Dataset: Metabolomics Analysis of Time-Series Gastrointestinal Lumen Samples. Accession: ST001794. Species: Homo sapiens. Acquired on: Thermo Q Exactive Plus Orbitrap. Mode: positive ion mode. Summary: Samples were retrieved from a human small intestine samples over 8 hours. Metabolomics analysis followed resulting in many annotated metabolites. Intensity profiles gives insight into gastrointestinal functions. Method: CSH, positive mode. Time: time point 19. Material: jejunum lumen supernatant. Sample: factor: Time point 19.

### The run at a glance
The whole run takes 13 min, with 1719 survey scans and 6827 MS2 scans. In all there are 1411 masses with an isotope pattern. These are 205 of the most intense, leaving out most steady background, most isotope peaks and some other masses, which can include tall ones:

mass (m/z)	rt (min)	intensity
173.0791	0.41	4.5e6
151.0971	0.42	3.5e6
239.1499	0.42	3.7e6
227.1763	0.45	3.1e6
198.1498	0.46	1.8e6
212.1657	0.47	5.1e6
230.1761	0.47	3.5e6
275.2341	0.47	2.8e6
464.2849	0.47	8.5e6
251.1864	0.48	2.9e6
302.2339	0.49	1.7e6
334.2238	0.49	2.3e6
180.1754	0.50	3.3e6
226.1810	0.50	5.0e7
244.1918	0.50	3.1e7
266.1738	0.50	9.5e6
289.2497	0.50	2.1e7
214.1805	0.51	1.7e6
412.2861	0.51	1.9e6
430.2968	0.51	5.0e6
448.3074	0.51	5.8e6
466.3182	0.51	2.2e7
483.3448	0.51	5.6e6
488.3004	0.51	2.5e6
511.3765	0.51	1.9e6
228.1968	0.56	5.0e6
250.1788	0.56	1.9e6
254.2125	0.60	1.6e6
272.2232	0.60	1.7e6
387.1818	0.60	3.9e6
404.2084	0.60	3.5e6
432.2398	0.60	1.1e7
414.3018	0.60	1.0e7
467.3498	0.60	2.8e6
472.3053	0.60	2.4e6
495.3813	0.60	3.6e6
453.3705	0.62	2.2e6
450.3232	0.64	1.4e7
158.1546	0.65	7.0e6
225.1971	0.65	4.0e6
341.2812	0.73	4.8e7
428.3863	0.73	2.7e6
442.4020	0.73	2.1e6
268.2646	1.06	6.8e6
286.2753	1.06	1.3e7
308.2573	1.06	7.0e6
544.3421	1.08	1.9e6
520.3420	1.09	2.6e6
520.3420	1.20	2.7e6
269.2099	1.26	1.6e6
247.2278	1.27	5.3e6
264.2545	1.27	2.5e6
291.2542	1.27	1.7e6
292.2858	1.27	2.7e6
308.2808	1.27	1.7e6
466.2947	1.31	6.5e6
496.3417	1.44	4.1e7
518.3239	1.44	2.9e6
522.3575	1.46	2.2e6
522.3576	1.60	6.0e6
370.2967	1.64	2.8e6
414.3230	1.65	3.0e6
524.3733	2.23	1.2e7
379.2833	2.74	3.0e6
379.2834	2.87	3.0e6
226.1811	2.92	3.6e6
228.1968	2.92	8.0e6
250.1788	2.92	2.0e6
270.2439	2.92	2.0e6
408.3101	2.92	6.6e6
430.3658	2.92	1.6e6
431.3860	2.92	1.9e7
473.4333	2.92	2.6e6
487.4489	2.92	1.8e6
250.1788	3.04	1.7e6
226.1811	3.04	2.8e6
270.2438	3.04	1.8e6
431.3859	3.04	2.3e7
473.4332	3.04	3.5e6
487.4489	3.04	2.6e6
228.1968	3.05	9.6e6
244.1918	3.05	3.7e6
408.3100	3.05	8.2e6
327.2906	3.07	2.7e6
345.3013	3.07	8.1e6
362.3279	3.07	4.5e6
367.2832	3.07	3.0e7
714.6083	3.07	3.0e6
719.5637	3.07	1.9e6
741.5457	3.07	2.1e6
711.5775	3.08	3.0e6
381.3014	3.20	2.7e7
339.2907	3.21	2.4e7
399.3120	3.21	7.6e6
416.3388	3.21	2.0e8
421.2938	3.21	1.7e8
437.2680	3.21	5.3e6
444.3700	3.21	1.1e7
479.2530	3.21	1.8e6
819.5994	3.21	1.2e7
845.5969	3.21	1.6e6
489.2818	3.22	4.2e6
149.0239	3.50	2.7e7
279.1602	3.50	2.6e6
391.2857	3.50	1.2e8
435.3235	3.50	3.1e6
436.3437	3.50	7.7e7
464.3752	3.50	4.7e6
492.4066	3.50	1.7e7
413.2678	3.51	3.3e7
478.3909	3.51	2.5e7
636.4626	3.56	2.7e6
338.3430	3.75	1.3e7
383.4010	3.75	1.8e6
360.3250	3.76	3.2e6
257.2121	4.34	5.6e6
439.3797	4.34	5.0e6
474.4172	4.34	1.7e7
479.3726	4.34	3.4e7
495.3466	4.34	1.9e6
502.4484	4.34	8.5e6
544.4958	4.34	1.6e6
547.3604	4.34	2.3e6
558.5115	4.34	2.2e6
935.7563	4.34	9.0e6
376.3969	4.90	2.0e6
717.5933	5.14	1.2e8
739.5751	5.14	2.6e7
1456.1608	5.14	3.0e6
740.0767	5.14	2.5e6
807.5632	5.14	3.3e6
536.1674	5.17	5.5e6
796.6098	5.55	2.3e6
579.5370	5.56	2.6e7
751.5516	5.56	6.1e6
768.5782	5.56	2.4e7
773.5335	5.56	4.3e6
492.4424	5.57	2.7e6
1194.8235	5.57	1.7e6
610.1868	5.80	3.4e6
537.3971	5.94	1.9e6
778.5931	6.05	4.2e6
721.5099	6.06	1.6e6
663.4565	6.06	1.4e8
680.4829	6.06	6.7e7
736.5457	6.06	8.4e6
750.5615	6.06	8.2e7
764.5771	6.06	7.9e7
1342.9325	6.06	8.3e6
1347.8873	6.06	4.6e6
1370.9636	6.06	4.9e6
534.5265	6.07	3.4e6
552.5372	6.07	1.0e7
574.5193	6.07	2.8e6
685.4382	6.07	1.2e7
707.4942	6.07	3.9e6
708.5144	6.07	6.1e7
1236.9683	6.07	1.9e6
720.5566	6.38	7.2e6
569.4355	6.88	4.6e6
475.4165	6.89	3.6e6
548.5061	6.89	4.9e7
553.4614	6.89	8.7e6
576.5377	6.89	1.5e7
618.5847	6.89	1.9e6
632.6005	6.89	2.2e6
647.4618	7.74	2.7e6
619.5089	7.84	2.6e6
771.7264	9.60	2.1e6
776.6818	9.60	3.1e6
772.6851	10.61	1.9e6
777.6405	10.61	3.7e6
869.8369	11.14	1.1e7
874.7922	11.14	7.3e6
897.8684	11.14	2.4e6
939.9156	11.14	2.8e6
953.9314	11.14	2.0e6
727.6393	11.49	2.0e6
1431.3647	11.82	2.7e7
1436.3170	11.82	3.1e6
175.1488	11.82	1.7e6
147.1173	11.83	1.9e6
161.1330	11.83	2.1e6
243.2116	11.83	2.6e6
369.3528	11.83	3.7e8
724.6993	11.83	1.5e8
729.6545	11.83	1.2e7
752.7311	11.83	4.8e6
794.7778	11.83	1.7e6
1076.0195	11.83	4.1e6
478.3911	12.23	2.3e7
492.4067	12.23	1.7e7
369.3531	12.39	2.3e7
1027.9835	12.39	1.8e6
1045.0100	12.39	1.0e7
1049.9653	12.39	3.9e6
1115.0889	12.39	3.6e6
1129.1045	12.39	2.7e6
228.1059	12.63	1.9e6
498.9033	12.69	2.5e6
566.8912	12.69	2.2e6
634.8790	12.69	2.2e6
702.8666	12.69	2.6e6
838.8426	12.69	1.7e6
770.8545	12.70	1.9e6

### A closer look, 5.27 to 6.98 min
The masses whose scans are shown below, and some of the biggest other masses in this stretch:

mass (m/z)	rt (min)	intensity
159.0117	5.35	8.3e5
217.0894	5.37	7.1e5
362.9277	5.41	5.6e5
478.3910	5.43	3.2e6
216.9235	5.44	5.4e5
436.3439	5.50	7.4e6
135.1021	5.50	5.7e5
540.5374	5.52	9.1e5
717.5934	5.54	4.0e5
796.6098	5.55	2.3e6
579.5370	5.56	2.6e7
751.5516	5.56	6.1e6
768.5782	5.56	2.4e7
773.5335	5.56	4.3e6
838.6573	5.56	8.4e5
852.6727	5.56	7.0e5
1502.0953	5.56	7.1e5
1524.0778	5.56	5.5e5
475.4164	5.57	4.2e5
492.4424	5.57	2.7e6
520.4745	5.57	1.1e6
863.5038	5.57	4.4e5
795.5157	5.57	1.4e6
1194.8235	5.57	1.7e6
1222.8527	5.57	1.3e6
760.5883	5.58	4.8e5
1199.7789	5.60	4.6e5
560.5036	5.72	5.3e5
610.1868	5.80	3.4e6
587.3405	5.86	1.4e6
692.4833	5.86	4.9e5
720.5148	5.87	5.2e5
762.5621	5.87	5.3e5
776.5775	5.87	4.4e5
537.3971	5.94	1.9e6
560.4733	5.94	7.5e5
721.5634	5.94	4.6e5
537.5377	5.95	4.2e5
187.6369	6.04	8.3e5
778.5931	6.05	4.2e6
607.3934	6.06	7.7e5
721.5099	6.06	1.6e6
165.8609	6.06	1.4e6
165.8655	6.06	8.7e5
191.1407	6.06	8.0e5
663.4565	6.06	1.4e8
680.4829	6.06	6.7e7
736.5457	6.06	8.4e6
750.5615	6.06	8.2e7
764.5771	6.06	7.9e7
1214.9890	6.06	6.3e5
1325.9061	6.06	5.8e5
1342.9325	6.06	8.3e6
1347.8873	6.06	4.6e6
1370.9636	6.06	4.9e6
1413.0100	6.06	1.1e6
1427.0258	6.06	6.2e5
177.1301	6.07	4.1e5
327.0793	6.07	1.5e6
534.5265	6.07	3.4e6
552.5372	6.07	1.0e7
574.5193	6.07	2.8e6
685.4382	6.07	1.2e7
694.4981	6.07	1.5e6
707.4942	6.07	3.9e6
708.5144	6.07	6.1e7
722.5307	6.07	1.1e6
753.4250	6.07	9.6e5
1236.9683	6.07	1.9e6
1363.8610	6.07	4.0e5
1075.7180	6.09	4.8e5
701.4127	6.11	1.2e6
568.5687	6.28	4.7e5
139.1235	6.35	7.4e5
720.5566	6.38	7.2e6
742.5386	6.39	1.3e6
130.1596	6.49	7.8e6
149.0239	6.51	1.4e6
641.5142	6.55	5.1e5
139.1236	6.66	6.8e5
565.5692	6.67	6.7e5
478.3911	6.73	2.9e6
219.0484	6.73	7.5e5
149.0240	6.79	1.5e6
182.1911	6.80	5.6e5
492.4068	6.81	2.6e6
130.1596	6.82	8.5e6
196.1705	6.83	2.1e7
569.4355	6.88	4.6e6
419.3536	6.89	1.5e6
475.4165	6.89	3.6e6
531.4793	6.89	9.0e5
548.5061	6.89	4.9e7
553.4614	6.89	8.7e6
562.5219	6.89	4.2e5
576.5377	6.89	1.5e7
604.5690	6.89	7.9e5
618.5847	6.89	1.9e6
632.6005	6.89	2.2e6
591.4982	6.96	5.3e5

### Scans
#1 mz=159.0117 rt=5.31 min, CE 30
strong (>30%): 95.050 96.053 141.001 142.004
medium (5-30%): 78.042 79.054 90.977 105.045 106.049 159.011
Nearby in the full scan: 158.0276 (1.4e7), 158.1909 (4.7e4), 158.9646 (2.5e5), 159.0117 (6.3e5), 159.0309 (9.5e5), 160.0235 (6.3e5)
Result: The ion is C6H7O3S+. Some main peaks are unassigned, so the spectrum may be mixed. The spectrum may be mixed.

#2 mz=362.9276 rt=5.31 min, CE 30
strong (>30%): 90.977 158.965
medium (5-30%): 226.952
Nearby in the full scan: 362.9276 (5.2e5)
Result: Reads as salt cluster ion. (p = 0.94)

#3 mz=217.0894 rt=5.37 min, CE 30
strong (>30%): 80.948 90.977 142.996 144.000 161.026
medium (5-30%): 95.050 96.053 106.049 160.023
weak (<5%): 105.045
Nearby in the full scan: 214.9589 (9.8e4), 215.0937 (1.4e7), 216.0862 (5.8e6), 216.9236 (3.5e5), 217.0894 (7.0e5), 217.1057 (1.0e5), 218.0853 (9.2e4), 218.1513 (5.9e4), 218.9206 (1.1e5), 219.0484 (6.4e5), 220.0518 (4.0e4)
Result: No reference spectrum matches. No confident formula. Losses from the precursor: C4H8 to 161.026. Low-mass fragments fit 95.050 C6H7O+.

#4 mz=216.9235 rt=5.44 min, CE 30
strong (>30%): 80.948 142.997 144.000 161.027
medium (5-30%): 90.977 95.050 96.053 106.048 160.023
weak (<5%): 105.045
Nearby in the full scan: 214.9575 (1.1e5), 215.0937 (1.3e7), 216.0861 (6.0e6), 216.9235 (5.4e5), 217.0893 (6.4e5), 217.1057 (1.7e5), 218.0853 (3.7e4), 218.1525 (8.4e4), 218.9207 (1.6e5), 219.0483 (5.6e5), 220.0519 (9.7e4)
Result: Reads as salt cluster ion (C2O2ClF3Na3+). (p = 0.97) The spectrum may be mixed.

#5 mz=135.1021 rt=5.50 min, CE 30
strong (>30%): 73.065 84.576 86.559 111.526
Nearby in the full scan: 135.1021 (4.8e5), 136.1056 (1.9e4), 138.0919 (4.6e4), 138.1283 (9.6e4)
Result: The ion is C6H15O3+. This scan alone may not settle the call. Some main peaks are unassigned, so the spectrum may be mixed.

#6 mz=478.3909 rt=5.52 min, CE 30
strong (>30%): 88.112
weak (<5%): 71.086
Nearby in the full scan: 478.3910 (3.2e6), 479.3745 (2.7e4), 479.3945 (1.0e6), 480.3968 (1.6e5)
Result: Ion formula probably C29H52NO4+. (p = 0.81).
Peak assignments: 71.086 C5H11+ | 88.112 C5H14N+

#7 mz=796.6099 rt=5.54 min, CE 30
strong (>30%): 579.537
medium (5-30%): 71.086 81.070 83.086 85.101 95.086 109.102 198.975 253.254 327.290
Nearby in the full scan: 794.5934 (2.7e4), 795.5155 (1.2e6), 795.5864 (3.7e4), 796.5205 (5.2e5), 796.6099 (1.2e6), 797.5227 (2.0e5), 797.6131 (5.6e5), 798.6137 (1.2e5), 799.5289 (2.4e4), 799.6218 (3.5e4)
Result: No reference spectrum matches. No confident formula. Low-mass fragments fit 109.102 C8H13+, 95.086 C7H11+, 85.101 C6H13+, 83.086 C6H11+, 81.070 C6H9+, 71.086 C5H11+.

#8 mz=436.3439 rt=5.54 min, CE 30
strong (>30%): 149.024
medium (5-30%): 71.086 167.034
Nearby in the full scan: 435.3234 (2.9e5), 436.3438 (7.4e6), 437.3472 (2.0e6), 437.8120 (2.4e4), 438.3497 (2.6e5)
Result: Ion C26H46NO4+, likely [M+NH4]+ of C26H42O4; structure open. (p = 0.93). Class: Benzene and substituted derivatives.
Ranked candidates for C26H42O4 [M+NH4]+: 11% Dinonyl phthalate, CCCCCCCCCOC(=O)c1ccccc1C(=O)OCCCCCCCCC | 5% Octyl decyl phthalate, CCCCCCCCCCOC(=O)c1ccccc1C(=O)OCCCCCCCC | 4% 1-O-heptyl 2-O-undecyl benzene-1,2-dicarboxylate, CCCCCCCCCCCOC(=O)c1ccccc1C(=O)OCCCCCCC | 3% bis(2-ethylheptyl) benzene-1,2-dicarboxylate, CCCCCC(CC)COC(=O)c1ccccc1C(=O)OCC(CC)CCCCC | 77% not listed
Peak assignments: 71.086 C5H11+ | 149.024 C8H5O3+ | 167.034 C8H7O4+

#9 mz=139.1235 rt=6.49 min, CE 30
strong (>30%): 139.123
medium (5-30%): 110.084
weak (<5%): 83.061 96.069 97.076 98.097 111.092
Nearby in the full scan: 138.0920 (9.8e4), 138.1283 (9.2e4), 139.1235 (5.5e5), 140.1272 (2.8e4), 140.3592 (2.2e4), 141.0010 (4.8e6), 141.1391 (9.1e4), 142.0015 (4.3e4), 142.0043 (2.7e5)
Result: Ion C8H15N2+, likely [M+H]+ of C8H14N2; structure open. (p = 0.71).
Peak assignments: 83.061 C4H7N2+ (loss of C4H8) | 97.076 C5H9N2+ (loss of C3H6) | 98.097 C6H12N+ (loss of C2H3N) | 111.092 C6H11N2+ (loss of C2H4) | 139.123 C8H15N2+ (precursor)

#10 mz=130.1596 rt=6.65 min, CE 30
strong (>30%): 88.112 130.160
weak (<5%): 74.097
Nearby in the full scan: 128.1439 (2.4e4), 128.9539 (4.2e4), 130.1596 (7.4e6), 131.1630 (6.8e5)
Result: The ion is C8H20N+. (p = 1.00). Class: Organonitrogen compounds.
Peak assignments: 74.097 C4H12N+ (loss of C4H8) | 88.112 C5H14N+ (loss of C3H6) | 130.160 C8H20N+ (precursor)

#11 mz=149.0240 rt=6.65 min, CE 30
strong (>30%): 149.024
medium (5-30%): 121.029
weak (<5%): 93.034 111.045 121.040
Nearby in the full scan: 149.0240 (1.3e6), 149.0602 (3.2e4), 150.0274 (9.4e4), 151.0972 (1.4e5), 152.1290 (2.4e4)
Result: The ion is C8H5O3+. May be an in-source fragment. (p = 1.00).
Peak assignments: 93.034 C6H5O+ (loss of C2O2) | 121.029 C7H5O2+ (loss of CO) | 149.024 C8H5O3+ (precursor)

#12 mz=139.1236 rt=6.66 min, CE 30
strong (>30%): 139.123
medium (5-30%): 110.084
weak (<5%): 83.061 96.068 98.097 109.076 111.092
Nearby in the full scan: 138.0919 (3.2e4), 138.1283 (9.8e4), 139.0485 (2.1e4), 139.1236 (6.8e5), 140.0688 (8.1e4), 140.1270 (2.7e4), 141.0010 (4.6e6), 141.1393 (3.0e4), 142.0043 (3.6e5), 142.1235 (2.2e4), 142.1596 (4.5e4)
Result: The ion is C8H15N2+. (p = 1.00).
Ranked candidates: 20% C4mim, CCCCn1cc[n+](C)c1 as [M]+ | 9% 5-butan-2-yl-2-methyl-1H-imidazole, CCC(C)c1cnc(C)[nH]1 as [M+H]+ | 5% 5-butan-2-yl-1-methylimidazole, CCC(C)c1cncn1C as [M+H]+ | 66% not listed
Peak assignments: 83.061 C4H7N2+ (loss of C4H8) | 98.097 C6H12N+ (loss of C2H3N) | 109.076 C6H9N2+ (loss of C2H6) | 111.092 C6H11N2+ (loss of C2H4) | 139.123 C8H15N2+ (precursor)

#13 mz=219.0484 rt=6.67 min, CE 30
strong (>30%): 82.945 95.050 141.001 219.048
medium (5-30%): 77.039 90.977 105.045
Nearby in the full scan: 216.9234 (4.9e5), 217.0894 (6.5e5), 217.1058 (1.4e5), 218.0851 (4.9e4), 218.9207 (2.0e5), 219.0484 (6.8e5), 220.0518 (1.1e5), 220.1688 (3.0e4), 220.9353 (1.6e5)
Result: Diphenylsulfone, O=S(=O)(c1ccccc1)c1ccccc1; C12H10O2S, [M+H]+. No standard was run. (p = 0.91). Class: Benzene and substituted derivatives.
Ranked candidates for C12H10O2S [M+H]+: 91% Diphenylsulfone, O=S(=O)(c1ccccc1)c1ccccc1 | 9% not listed
Peak assignments: 77.039 C6H5+ phenyl | 95.050 C6H7O+ | 141.001 C6H5O2S+ (piece *S(=O)(=O)c1ccccc1) | 219.048 C12H11O2S+ (precursor)

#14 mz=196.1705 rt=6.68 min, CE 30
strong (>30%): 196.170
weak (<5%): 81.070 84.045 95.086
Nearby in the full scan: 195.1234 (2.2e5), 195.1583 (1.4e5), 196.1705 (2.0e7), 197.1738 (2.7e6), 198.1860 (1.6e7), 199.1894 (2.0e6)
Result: The ion is C12H22NO+. (p = 1.00).
Peak assignments: 81.070 C6H9+ | 84.045 C4H6NO+ | 95.086 C7H11+ | 196.170 C12H22NO+ (precursor)

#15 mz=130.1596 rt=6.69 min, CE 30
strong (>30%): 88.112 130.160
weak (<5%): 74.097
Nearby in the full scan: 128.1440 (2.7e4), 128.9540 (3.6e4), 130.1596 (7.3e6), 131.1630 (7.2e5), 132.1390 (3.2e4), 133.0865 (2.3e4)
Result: The ion is C8H20N+. (p = 1.00). Class: Organonitrogen compounds.
Peak assignments: 74.097 C4H12N+ (loss of C4H8) | 88.112 C5H14N+ (loss of C3H6) | 130.160 C8H20N+ (precursor)

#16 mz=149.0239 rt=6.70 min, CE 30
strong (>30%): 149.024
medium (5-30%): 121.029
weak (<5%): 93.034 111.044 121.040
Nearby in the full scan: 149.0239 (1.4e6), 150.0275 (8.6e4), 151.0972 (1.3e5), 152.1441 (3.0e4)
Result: The ion is C8H5O3+. May be an in-source fragment. (p = 1.00).
Peak assignments: 93.034 C6H5O+ (loss of C2O2) | 121.029 C7H5O2+ (loss of CO) | 149.024 C8H5O3+ (precursor)

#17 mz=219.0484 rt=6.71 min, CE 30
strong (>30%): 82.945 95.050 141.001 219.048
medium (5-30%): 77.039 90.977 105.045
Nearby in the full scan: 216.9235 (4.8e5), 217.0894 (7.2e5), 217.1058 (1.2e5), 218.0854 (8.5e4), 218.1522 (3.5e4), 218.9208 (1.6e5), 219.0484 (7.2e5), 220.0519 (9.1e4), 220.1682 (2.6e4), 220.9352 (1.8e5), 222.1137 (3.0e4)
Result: Diphenylsulfone, O=S(=O)(c1ccccc1)c1ccccc1; C12H10O2S, [M+H]+. No standard was run. (p = 0.91). Class: Benzene and substituted derivatives.
Ranked candidates for C12H10O2S [M+H]+: 91% Diphenylsulfone, O=S(=O)(c1ccccc1)c1ccccc1 | 9% not listed
Peak assignments: 77.039 C6H5+ phenyl | 95.050 C6H7O+ | 141.001 C6H5O2S+ (piece *S(=O)(=O)c1ccccc1) | 219.048 C12H11O2S+ (precursor)

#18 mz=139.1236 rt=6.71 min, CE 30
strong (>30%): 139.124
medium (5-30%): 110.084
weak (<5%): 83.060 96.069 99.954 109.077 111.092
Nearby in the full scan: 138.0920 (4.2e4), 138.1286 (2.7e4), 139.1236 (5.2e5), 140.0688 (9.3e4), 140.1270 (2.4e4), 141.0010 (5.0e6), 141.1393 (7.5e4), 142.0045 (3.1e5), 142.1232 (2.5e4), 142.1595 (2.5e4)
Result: The ion is C8H15N2+. (p = 1.00).
Ranked candidates: 20% C4mim, CCCCn1cc[n+](C)c1 as [M]+ | 9% 5-butan-2-yl-2-methyl-1H-imidazole, CCC(C)c1cnc(C)[nH]1 as [M+H]+ | 5% 5-butan-2-yl-1-methylimidazole, CCC(C)c1cncn1C as [M+H]+ | 66% not listed
Peak assignments: 83.060 C4H7N2+ (loss of C4H8) | 109.077 C6H9N2+ (loss of C2H6) | 111.092 C6H11N2+ (loss of C2H4) | 139.124 C8H15N2+ (precursor)

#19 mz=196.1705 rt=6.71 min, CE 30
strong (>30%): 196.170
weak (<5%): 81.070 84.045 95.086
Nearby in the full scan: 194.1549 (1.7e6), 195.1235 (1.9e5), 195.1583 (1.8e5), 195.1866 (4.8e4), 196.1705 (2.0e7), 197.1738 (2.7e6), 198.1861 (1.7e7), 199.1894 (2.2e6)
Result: The ion is C12H22NO+. (p = 1.00).
Peak assignments: 81.070 C6H9+ | 84.045 C4H6NO+ | 95.086 C7H11+ | 196.170 C12H22NO+ (precursor)

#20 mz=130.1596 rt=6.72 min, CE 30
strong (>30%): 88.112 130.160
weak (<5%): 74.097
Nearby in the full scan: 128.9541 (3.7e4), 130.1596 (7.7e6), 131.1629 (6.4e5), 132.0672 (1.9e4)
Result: The ion is C8H20N+. (p = 1.00). Class: Organonitrogen compounds.
Peak assignments: 74.097 C4H12N+ (loss of C4H8) | 88.112 C5H14N+ (loss of C3H6) | 130.160 C8H20N+ (precursor)

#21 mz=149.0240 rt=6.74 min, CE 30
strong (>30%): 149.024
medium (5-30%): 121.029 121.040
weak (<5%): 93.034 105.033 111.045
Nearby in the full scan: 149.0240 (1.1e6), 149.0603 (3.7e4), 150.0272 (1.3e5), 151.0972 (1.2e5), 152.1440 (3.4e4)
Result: The ion is C8H5O3+. May be an in-source fragment. (p = 1.00).
Peak assignments: 93.034 C6H5O+ (loss of C2O2) | 105.033 C7H5O+ (loss of CO2) | 121.029 C7H5O2+ (loss of CO) | 149.024 C8H5O3+ (precursor)

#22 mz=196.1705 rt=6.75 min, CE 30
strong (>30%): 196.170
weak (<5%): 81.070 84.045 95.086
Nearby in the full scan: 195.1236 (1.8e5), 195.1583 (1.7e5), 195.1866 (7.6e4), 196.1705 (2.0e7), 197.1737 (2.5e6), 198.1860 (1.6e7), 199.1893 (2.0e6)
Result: The ion is C12H22NO+. (p = 1.00).
Peak assignments: 81.070 C6H9+ | 84.045 C4H6NO+ | 95.086 C7H11+ | 196.170 C12H22NO+ (precursor)

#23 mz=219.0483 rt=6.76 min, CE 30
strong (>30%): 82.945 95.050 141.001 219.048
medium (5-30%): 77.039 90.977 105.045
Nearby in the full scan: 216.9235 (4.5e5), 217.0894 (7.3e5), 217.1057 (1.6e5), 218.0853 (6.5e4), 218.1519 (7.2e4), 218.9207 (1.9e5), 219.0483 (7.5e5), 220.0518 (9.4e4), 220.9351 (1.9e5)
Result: Diphenylsulfone, O=S(=O)(c1ccccc1)c1ccccc1; C12H10O2S, [M+H]+. No standard was run. (p = 0.91). Class: Benzene and substituted derivatives.
Ranked candidates for C12H10O2S [M+H]+: 91% Diphenylsulfone, O=S(=O)(c1ccccc1)c1ccccc1 | 9% not listed
Peak assignments: 77.039 C6H5+ phenyl | 95.050 C6H7O+ | 141.001 C6H5O2S+ (piece *S(=O)(=O)c1ccccc1) | 219.048 C12H11O2S+ (precursor)

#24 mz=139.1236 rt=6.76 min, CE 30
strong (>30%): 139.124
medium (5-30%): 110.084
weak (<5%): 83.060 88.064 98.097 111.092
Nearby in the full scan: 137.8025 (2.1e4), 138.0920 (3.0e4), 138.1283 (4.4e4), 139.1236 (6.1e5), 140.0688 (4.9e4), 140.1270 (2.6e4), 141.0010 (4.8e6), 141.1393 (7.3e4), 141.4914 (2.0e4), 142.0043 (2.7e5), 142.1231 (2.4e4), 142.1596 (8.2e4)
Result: Ion C8H15N2+, likely [M+H]+ of C8H14N2; structure open. (p = 0.90).
Ranked candidates: 12% 1-aza-5-azoniaspiro[4.5]dec-1-ene, C1=N[N+]2(CC1)CCCCC2 as [M]+ | 9% C4mim, CCCCn1cc[n+](C)c1 as [M]+ | 3% 3-amino-4-ethylhex-2-enenitrile, CCC(CC)C(N)=CC#N as [M+H]+ | 76% not listed
Peak assignments: 83.060 C4H7N2+ (loss of C4H8) | 98.097 C6H12N+ (loss of C2H3N) | 111.092 C6H11N2+ (loss of C2H4) | 139.124 C8H15N2+ (precursor)

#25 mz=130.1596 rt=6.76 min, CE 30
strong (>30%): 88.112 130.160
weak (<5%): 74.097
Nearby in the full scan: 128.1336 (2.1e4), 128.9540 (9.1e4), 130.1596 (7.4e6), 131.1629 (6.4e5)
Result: The ion is C8H20N+. (p = 1.00). Class: Organonitrogen compounds.
Peak assignments: 74.097 C4H12N+ (loss of C4H8) | 88.112 C5H14N+ (loss of C3H6) | 130.160 C8H20N+ (precursor)

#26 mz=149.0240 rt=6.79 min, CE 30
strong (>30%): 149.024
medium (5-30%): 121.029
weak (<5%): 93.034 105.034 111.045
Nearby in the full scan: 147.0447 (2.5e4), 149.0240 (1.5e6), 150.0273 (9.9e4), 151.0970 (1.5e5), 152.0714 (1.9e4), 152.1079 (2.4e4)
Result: The ion is C8H5O3+. May be an in-source fragment. (p = 1.00).
Peak assignments: 93.034 C6H5O+ (loss of C2O2) | 105.034 C7H5O+ (loss of CO2) | 121.029 C7H5O2+ (loss of CO) | 149.024 C8H5O3+ (precursor)

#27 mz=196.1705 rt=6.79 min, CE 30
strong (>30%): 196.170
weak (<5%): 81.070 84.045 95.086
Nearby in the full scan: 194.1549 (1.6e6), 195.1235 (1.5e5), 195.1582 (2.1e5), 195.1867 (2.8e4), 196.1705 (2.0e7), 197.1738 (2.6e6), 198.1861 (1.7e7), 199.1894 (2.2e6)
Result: The ion is C12H22NO+. (p = 1.00).
Peak assignments: 81.070 C6H9+ | 84.045 C4H6NO+ | 95.086 C7H11+ | 196.170 C12H22NO+ (precursor)

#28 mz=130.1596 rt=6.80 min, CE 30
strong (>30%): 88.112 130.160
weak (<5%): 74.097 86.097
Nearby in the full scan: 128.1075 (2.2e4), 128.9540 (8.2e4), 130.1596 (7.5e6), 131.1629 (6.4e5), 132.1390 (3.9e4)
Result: The ion is C8H20N+. (p = 1.00). Class: Organonitrogen compounds.
Peak assignments: 74.097 C4H12N+ (loss of C4H8) | 86.097 C5H12N+ (loss of C3H8) | 88.112 C5H14N+ (loss of C3H6) | 130.160 C8H20N+ (precursor)

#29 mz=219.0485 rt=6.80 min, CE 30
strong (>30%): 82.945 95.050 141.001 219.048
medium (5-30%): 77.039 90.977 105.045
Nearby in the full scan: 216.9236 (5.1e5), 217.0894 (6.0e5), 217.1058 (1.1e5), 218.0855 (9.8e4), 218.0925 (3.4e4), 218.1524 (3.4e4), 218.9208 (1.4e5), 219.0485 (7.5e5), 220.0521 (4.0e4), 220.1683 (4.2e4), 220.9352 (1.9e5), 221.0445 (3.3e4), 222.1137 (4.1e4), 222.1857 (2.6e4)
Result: Diphenylsulfone, O=S(=O)(c1ccccc1)c1ccccc1; C12H10O2S, [M+H]+. No standard was run. (p = 0.91). Class: Benzene and substituted derivatives.
Ranked candidates for C12H10O2S [M+H]+: 91% Diphenylsulfone, O=S(=O)(c1ccccc1)c1ccccc1 | 9% not listed
Peak assignments: 77.039 C6H5+ phenyl | 95.050 C6H7O+ | 141.001 C6H5O2S+ (piece *S(=O)(=O)c1ccccc1) | 219.048 C12H11O2S+ (precursor)

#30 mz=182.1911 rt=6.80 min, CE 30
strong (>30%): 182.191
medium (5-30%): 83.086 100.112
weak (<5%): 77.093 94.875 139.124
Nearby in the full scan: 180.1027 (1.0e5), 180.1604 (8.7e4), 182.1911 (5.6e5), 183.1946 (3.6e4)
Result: The ion is C12H24N+. (p = 1.00).
Peak assignments: 83.086 C6H11+ (loss of C6H13N) | 100.112 C6H14N+ (loss of C6H10) | 182.191 C12H24N+ (precursor)

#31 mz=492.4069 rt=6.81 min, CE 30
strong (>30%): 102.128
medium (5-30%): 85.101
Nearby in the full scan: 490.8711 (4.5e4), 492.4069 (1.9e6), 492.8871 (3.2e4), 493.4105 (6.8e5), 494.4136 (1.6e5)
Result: Ion formula probably C30H54NO4+. (p = 0.81).
Peak assignments: 85.101 C6H13+

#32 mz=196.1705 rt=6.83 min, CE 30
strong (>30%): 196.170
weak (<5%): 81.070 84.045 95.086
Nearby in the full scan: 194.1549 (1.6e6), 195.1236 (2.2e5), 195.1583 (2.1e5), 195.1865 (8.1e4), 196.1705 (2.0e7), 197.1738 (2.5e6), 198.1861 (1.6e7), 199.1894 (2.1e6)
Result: The ion is C12H22NO+. (p = 1.00).
Peak assignments: 81.070 C6H9+ | 84.045 C4H6NO+ | 95.086 C7H11+ | 196.170 C12H22NO+ (precursor)

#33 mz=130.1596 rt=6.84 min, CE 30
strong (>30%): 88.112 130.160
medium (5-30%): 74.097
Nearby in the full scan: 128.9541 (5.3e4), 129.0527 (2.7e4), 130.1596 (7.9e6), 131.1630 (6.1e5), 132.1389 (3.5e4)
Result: The ion is C8H20N+. (p = 1.00). Class: Organonitrogen compounds.
Peak assignments: 74.097 C4H12N+ (loss of C4H8) | 88.112 C5H14N+ (loss of C3H6) | 130.160 C8H20N+ (precursor)

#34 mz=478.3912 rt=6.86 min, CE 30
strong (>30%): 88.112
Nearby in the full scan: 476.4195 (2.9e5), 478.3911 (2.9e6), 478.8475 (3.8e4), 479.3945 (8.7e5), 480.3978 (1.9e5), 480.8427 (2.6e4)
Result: The ion is C29H52NO4+. (p = 0.92). Class: Steroids and steroid derivatives.
Peak assignments: 88.112 C5H14N+

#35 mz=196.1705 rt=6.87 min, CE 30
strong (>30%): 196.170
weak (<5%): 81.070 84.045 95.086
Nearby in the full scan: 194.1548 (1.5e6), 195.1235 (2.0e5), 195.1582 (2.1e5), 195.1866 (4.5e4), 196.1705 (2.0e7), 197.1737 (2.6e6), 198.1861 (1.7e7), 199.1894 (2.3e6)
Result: The ion is C12H22NO+. (p = 1.00).
Peak assignments: 81.070 C6H9+ | 84.045 C4H6NO+ | 95.086 C7H11+ | 196.170 C12H22NO+ (precursor)

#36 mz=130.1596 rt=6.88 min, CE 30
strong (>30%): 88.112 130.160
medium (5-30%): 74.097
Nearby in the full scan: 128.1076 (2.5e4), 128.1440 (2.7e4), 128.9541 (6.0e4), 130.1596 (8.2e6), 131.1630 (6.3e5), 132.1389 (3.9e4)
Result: The ion is C8H20N+. (p = 1.00). Class: Organonitrogen compounds.
Peak assignments: 74.097 C4H12N+ (loss of C4H8) | 88.112 C5H14N+ (loss of C3H6) | 130.160 C8H20N+ (precursor)

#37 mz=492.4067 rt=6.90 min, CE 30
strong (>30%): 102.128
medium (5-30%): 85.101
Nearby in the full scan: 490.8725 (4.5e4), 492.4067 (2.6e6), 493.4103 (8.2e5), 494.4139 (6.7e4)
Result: Ion formula probably C30H54NO4+. (p = 0.88).
Peak assignments: 85.101 C6H13+

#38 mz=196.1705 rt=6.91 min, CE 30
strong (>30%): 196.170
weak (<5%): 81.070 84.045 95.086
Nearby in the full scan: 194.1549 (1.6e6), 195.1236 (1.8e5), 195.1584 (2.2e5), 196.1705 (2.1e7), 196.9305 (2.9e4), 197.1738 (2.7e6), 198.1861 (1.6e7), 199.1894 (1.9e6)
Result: The ion is C12H22NO+. (p = 1.00).
Peak assignments: 81.070 C6H9+ | 84.045 C4H6NO+ | 95.086 C7H11+ | 196.170 C12H22NO+ (precursor)

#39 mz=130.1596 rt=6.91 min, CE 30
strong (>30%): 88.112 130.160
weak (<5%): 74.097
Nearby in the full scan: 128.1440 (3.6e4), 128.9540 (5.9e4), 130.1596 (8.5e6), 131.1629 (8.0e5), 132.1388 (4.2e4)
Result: The ion is C8H20N+. (p = 1.00). Class: Organonitrogen compounds.
Peak assignments: 74.097 C4H12N+ (loss of C4H8) | 88.112 C5H14N+ (loss of C3H6) | 130.160 C8H20N+ (precursor)

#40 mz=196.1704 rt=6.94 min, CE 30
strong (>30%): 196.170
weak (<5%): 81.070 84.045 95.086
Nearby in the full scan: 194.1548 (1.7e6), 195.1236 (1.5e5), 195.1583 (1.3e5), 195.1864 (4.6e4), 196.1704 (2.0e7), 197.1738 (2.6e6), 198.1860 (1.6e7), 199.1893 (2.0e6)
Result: The ion is C12H22NO+. (p = 1.00).
Peak assignments: 81.070 C6H9+ | 84.045 C4H6NO+ | 95.086 C7H11+ | 196.170 C12H22NO+ (precursor)

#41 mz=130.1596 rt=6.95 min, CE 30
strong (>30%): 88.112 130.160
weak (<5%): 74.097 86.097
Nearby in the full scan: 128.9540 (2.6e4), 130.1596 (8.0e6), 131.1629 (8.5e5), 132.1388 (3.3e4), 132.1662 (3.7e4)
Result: The ion is C8H20N+. (p = 1.00). Class: Organonitrogen compounds.
Peak assignments: 74.097 C4H12N+ (loss of C4H8) | 86.097 C5H12N+ (loss of C3H8) | 88.112 C5H14N+ (loss of C3H6) | 130.160 C8H20N+ (precursor)

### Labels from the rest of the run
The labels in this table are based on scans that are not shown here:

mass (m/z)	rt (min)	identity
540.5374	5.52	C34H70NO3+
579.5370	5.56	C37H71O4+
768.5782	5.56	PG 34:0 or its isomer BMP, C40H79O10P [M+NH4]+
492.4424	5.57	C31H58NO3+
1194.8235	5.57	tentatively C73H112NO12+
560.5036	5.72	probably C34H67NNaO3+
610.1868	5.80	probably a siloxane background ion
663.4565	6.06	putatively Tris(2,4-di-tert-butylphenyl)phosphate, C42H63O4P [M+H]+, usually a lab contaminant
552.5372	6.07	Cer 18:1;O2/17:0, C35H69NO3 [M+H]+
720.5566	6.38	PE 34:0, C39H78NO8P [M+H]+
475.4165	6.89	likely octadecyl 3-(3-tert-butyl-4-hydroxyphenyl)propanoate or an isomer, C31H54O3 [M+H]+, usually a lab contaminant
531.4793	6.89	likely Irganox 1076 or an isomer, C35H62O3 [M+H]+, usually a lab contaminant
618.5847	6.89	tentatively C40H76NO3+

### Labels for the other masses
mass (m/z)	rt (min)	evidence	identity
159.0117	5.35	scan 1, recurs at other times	probably C6H7O3S+ (the spectrum may be mixed) (perhaps background, or a peak's tail)
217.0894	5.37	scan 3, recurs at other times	unknown (perhaps background, or a peak's tail)
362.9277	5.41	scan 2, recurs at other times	probably a salt cluster ion (perhaps background, or a peak's tail)
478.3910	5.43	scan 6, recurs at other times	tentatively C29H52NO4+ (perhaps background, or a peak's tail)
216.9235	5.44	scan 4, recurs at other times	probably a salt cluster ion (perhaps background, or a peak's tail)
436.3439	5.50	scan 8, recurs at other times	probably C26H42O4 [M+NH4]+ (perhaps background, or a peak's tail)
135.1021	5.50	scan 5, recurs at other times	probably C6H15O3+ (the spectrum may be mixed) (perhaps background, or a peak's tail)
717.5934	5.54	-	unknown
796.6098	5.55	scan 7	unknown
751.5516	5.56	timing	probably [M+H]+ of the molecule that gives 768.5782 (PG 34:0 or its isomer BMP)
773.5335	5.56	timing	probably [M+Na]+ of the molecule that gives 768.5782 (PG 34:0 or its isomer BMP)
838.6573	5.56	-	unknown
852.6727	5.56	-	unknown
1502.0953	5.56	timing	probably [2M+H]+ of the molecule that gives 768.5782 (PG 34:0 or its isomer BMP)
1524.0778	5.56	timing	probably [2M+Na]+ of the molecule that gives 768.5782 (PG 34:0 or its isomer BMP)
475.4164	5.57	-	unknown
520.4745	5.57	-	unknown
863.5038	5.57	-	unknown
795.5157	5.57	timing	probably [M+2Na-H]+ of the molecule that gives 768.5782 (PG 34:0 or its isomer BMP)
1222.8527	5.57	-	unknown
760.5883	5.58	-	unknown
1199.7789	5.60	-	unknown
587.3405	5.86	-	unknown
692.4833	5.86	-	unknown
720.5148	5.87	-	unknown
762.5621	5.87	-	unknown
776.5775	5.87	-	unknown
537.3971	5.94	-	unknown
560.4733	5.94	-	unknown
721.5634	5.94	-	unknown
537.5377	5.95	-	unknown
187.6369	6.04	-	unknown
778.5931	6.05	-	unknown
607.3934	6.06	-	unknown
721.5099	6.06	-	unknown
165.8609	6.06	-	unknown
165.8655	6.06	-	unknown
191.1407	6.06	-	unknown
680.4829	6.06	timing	probably [M+NH4]+ of the molecule that gives 663.4565 (putatively Tris(2,4-di-tert-butylphenyl)phosphate), usually a lab contaminant
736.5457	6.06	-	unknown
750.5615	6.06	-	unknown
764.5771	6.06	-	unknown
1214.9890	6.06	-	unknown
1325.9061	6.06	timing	probably [2M+H]+ of the molecule that gives 663.4565 (putatively Tris(2,4-di-tert-butylphenyl)phosphate), usually a lab contaminant
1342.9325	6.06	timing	probably [2M+NH4]+ of the molecule that gives 663.4565 (putatively Tris(2,4-di-tert-butylphenyl)phosphate), usually a lab contaminant
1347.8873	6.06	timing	probably [2M+Na]+ of the molecule that gives 663.4565 (putatively Tris(2,4-di-tert-butylphenyl)phosphate), usually a lab contaminant
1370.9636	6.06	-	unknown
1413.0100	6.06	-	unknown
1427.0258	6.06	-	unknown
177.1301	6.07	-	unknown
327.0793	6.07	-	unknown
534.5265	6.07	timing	probably [M+H-H2O]+ of the molecule that gives 552.5372 (Cer 18:1;O2/17:0)
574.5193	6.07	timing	probably [M+Na]+ of the molecule that gives 552.5372 (Cer 18:1;O2/17:0)
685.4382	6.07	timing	probably [M+Na]+ of the molecule that gives 663.4565 (putatively Tris(2,4-di-tert-butylphenyl)phosphate), usually a lab contaminant
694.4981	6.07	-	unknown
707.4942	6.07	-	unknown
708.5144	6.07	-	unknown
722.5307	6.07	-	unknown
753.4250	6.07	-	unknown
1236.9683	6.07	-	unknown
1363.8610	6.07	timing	probably [2M+K]+ of the molecule that gives 663.4565 (putatively Tris(2,4-di-tert-butylphenyl)phosphate), usually a lab contaminant
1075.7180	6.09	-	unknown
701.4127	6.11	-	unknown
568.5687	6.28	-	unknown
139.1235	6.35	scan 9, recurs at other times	probably C8H14N2 [M+H]+ (perhaps background, or a peak's tail)
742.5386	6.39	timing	probably [M+Na]+ of the molecule that gives 720.5566 (PE 34:0)
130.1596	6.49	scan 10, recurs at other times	C8H20N+ (perhaps background, or a peak's tail)
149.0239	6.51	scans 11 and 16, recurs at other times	C8H5O3+ (perhaps background, or a peak's tail)
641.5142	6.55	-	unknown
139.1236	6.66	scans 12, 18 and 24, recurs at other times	probably C8H14N2 [M+H]+ (perhaps background, or a peak's tail)
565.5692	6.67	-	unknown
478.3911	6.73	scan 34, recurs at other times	C29H52NO4+ (perhaps background, or a peak's tail)
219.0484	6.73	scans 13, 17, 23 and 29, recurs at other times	Diphenylsulfone, C12H10O2S [M+H]+, usually a lab contaminant (perhaps background, or a peak's tail)
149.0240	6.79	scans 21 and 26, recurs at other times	C8H5O3+ (perhaps background, or a peak's tail)
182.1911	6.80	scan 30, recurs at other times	C12H24N+ (perhaps background, or a peak's tail)
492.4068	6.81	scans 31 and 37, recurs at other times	tentatively C30H54NO4+ (perhaps background, or a peak's tail)
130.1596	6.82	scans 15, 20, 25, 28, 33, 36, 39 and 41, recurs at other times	C8H20N+ (perhaps background, or a peak's tail)
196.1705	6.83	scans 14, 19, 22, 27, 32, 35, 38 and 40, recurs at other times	C12H22NO+ (perhaps background, or a peak's tail)
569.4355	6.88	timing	probably [M+K]+ of the molecule that gives 531.4793 (likely Irganox 1076 or an isomer), usually a lab contaminant
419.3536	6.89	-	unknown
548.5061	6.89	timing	probably [M+NH4]+ of the molecule that gives 531.4793 (likely Irganox 1076 or an isomer), usually a lab contaminant
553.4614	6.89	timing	probably [M+Na]+ of the molecule that gives 531.4793 (likely Irganox 1076 or an isomer), usually a lab contaminant
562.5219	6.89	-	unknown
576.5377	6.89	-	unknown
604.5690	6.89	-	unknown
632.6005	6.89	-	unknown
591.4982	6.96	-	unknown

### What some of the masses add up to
- At 5.56 min, 6 masses probably come from one molecule, PG 34:0 or its isomer BMP (C40H79O10P): 768.5782 [M+NH4]+, 751.5516 [M+H]+, 773.5335 [M+Na]+, 795.5157 [M+2Na-H]+, 1502.0953 [2M+H]+ and 1524.0778 [2M+Na]+.
- At 6.06 min, 7 masses probably come from one molecule, putatively Tris(2,4-di-tert-butylphenyl)phosphate (C42H63O4P), usually a lab contaminant: 663.4565 [M+H]+, 685.4382 [M+Na]+, 680.4829 [M+NH4]+, 1325.9061 [2M+H]+, 1347.8873 [2M+Na]+, 1342.9325 [2M+NH4]+ and 1363.8610 [2M+K]+.
- At 6.07 min, 3 masses probably come from one molecule, Cer 18:1;O2/17:0 (C35H69NO3): 552.5372 [M+H]+, 574.5193 [M+Na]+ and 534.5265 [M+H-H2O]+.
- At 6.38 min, 2 masses probably come from one molecule, PE 34:0 (C39H78NO8P): 720.5566 [M+H]+ and 742.5386 [M+Na]+.
- At 6.89 min, 4 masses probably come from one molecule, likely Irganox 1076 or an isomer (C35H62O3), usually a lab contaminant: 531.4793 [M+H]+, 553.4614 [M+Na]+, 548.5061 [M+NH4]+ and 569.4355 [M+K]+.